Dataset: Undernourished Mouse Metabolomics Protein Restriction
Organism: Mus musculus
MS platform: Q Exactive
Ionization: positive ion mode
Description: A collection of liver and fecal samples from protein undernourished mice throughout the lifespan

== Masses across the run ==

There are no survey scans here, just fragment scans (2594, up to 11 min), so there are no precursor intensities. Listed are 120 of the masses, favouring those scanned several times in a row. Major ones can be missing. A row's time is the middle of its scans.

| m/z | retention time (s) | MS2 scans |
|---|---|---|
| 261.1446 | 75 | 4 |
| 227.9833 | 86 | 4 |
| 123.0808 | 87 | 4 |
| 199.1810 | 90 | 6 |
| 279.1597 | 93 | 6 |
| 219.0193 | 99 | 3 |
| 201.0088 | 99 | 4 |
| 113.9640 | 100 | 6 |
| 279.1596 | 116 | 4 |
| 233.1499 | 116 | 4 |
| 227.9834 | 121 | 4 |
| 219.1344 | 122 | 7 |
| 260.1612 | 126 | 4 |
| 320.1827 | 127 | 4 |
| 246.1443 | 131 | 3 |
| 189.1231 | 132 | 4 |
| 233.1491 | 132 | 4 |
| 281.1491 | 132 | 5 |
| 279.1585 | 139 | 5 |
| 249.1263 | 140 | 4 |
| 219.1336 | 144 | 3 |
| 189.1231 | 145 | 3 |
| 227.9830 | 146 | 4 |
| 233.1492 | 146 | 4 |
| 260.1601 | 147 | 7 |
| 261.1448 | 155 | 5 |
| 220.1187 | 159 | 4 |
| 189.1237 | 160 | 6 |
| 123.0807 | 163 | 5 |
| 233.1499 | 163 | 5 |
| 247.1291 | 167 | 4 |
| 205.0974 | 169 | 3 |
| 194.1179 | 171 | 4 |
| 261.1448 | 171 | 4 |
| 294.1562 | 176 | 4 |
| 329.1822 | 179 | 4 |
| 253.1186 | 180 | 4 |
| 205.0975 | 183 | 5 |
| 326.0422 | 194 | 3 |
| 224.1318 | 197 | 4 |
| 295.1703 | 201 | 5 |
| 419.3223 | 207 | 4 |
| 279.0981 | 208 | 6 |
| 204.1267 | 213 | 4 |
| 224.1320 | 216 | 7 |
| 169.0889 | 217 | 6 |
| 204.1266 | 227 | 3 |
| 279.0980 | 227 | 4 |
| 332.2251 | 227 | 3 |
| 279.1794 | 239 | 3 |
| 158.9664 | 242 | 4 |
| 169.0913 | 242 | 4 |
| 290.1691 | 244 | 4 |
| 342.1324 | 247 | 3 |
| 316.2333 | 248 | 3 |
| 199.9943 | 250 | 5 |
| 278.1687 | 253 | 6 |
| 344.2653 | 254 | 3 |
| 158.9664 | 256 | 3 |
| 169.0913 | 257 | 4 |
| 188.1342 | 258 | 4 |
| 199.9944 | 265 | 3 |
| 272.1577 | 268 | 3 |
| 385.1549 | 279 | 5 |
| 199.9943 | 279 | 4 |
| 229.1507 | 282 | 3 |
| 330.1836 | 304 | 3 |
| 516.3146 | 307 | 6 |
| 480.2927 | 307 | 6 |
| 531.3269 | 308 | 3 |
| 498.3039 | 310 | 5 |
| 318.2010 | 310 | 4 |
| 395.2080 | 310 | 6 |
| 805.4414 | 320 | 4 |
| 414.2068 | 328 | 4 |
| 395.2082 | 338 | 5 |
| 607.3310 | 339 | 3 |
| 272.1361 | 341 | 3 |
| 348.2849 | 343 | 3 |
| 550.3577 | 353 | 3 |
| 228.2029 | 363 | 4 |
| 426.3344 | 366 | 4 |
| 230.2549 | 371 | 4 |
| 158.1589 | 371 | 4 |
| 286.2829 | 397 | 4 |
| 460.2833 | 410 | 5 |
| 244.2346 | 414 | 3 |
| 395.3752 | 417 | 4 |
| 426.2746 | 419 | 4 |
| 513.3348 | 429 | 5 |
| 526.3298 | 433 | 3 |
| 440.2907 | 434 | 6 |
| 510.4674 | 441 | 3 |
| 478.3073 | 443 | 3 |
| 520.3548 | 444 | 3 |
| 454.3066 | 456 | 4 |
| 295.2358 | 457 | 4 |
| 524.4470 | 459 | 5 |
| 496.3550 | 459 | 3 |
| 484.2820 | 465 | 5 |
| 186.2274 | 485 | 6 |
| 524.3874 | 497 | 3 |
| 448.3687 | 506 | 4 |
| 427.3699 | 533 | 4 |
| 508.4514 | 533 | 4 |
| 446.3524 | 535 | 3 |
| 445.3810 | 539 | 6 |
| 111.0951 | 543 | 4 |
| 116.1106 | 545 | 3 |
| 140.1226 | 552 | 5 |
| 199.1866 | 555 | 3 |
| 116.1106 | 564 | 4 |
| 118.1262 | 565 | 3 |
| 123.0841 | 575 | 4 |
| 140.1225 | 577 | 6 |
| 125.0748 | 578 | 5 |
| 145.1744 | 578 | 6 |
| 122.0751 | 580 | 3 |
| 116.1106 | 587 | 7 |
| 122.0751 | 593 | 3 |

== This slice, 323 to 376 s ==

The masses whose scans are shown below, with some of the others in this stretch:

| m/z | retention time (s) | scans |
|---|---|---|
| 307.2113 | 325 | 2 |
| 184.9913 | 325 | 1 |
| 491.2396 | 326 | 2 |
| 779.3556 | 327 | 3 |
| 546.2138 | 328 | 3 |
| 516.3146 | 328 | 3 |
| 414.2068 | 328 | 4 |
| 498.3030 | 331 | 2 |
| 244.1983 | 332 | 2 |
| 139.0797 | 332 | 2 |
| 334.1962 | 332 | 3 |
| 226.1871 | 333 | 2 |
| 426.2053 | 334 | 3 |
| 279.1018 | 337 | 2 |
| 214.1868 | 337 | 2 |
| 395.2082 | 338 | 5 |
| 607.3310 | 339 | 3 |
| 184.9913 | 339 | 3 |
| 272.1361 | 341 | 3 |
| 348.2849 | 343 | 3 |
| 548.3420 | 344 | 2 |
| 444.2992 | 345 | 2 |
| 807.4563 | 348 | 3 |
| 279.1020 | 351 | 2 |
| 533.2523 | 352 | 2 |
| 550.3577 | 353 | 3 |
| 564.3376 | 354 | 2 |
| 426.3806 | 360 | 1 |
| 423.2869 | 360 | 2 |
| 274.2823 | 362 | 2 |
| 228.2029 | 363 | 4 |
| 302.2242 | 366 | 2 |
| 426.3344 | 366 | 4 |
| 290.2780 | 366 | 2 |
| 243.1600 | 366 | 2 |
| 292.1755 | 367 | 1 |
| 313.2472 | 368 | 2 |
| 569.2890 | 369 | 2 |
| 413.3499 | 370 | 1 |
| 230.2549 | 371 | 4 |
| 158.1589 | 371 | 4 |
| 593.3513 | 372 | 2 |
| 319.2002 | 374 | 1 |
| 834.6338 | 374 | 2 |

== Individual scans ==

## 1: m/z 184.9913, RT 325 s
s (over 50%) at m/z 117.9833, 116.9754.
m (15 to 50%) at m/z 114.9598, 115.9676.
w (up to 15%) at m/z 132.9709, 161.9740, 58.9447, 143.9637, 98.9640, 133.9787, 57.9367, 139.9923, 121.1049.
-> Reads as inorganic or metal-containing ion. (p = 0.80)

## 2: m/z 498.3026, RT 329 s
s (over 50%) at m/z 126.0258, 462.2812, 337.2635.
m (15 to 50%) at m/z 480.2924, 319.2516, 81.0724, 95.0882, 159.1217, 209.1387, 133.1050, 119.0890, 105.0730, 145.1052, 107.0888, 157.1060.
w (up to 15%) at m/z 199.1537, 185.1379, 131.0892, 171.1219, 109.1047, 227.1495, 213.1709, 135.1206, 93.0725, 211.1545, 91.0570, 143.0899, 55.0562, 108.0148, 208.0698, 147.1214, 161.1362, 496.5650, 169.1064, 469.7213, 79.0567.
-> Losses from the precursor: H2O to 480.2924, 2 H2O to 462.2812.

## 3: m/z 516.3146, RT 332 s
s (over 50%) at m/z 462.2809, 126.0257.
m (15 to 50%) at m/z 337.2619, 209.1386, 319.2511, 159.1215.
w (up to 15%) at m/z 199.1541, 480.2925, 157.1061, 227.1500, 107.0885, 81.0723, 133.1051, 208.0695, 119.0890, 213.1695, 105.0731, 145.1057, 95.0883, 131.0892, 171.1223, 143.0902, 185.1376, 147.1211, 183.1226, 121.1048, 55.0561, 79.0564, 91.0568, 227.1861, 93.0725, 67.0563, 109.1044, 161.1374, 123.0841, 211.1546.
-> Losses from the precursor: 2 H2O to 480.2925, 3 H2O to 462.2809.

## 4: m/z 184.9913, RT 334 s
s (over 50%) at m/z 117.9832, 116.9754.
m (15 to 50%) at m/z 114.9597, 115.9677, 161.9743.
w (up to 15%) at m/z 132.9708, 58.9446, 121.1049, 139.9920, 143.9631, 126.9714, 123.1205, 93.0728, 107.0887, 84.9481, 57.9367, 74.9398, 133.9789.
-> Reads as inorganic or metal-containing ion. (p = 0.80)

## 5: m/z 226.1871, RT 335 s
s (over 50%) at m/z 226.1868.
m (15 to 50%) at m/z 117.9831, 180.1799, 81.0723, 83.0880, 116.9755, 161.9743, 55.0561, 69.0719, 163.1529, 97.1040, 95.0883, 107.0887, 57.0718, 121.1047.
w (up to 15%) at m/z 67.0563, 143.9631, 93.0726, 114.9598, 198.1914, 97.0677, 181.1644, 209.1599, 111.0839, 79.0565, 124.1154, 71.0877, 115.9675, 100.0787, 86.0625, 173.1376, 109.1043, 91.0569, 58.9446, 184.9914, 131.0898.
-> Losses from the precursor: NH3 to 209.1599, CO to 198.1914, CH3NO to 181.1644.

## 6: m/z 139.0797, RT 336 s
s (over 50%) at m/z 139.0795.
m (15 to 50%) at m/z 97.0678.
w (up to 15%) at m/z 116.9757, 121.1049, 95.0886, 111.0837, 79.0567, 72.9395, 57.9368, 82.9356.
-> Losses from the precursor: CO to 111.0837, CO2 to 95.0886.

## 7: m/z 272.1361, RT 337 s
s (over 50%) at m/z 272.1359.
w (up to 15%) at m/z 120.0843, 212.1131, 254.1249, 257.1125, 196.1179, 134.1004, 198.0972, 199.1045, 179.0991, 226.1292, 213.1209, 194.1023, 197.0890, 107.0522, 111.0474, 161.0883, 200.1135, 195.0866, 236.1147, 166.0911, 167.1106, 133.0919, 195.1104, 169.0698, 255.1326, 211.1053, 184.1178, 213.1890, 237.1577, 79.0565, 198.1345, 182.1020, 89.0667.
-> Losses from the precursor: H2O to 254.1249, 2 H2O to 236.1147.

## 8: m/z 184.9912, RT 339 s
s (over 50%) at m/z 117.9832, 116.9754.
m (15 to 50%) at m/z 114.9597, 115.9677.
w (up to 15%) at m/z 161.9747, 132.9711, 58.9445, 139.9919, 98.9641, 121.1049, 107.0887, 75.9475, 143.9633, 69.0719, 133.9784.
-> Reads as inorganic or metal-containing ion. (p = 0.80)

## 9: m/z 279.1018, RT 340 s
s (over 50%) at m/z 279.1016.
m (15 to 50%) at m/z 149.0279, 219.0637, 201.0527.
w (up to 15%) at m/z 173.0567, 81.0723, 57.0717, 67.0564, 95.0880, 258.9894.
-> Ion formula probably C10H19N2O5S+. The call may need more than this one scan.

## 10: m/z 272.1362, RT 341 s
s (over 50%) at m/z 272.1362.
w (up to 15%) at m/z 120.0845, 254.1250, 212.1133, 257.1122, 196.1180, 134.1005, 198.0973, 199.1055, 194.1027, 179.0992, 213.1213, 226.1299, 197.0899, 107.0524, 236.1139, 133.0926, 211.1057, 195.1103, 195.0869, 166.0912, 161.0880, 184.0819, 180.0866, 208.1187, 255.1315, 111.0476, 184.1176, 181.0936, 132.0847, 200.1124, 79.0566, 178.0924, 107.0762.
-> Losses from the precursor: H2O to 254.1250, 2 H2O to 236.1139, CH2O2 to 226.1299.

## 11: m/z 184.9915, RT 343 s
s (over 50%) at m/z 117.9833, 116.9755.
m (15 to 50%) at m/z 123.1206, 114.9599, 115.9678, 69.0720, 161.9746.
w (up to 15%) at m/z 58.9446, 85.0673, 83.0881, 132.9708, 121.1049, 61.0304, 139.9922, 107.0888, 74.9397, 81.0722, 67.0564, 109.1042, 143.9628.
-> Reads as inorganic or metal-containing ion. (p = 0.80)

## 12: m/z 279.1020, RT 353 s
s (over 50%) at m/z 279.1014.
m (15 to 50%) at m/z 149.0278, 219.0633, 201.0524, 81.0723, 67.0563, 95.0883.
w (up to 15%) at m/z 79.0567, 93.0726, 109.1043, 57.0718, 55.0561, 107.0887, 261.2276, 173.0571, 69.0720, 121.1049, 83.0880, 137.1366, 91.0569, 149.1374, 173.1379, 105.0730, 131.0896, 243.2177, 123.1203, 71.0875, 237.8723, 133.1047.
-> Ion formula probably C10H19N2O5S+. The call may need more than this one scan.

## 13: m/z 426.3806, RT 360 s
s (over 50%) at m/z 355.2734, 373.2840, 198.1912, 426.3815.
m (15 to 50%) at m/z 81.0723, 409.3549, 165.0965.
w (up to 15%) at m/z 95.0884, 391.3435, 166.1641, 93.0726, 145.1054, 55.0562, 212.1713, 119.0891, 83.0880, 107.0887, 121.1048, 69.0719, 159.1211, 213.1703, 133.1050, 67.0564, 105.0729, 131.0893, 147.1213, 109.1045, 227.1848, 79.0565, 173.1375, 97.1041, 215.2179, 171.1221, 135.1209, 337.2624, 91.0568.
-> Losses from the precursor: NH3 to 409.3549, H2O + NH3 to 391.3435.

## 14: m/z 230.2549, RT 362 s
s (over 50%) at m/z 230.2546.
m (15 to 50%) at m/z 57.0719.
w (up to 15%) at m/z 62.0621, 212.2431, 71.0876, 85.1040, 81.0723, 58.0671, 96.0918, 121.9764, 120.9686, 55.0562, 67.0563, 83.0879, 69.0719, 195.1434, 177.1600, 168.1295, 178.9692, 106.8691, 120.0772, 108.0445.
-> Losses from the precursor: H2O to 212.2431.

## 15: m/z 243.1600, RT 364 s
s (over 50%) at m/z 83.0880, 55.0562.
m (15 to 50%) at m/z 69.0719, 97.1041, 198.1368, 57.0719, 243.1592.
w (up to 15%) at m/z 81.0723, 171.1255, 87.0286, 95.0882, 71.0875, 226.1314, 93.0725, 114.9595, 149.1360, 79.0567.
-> Ion formula probably C13H23O4+. This ion alone may not settle the call. Much of the strong signal is not assigned to this ion.

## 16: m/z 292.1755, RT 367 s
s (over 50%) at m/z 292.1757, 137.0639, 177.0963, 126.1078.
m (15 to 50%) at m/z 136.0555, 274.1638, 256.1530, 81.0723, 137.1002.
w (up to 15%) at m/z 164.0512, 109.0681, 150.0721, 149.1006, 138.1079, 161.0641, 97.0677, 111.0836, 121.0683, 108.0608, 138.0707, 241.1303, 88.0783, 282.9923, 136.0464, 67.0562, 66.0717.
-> Losses from the precursor: H2O to 274.1638, 2 H2O to 256.1530.

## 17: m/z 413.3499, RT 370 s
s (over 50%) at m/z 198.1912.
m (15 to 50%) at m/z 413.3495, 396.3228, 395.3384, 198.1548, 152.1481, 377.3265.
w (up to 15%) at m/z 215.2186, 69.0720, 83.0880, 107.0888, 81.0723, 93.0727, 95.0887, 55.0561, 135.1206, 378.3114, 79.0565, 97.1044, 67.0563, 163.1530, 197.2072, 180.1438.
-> Ion formula probably C25H46N2NaO+. This ion alone may not settle the call. Much of the strong signal is not assigned to this ion.

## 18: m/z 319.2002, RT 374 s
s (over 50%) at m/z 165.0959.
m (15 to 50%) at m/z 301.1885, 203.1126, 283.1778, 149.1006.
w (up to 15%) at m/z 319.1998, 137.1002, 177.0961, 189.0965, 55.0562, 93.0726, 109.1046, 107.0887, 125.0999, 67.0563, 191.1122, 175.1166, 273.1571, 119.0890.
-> Losses from the precursor: H2O to 301.1885, 2 H2O to 283.1778.

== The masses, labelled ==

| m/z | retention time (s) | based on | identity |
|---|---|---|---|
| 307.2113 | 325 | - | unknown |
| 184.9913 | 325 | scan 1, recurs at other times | probably an inorganic or metal-containing ion (perhaps background, or a peak's tail) |
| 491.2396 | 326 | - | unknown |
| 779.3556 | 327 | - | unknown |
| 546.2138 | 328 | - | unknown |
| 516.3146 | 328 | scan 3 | unknown |
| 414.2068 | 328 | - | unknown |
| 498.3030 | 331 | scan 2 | unknown |
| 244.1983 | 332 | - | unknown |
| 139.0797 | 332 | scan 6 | unknown |
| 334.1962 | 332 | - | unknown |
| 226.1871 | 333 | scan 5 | unknown |
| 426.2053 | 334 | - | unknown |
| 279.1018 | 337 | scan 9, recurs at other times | tentatively C10H19N2O5S+ (perhaps background, or a peak's tail) |
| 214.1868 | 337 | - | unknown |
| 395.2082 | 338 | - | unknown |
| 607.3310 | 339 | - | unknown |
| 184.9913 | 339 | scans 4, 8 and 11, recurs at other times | probably an inorganic or metal-containing ion (perhaps background, or a peak's tail) |
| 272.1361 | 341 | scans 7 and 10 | unknown |
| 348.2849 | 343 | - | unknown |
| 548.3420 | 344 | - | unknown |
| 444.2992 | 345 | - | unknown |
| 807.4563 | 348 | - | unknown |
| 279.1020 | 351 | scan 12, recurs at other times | tentatively C10H19N2O5S+ (perhaps background, or a peak's tail) |
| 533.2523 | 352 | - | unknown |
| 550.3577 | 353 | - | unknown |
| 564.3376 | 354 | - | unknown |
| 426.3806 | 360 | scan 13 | unknown |
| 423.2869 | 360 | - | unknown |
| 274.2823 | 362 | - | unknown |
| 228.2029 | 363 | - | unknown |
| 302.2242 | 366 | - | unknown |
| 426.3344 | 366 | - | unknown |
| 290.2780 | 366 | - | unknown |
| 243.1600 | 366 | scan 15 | tentatively C13H23O4+ (the spectrum may be mixed) |
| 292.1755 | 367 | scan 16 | unknown |
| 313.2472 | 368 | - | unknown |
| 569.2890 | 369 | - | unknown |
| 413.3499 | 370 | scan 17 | tentatively C25H46N2NaO+ (the spectrum may be mixed) |
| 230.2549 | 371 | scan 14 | unknown |
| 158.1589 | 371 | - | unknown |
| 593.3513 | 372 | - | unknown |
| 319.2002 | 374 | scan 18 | unknown |
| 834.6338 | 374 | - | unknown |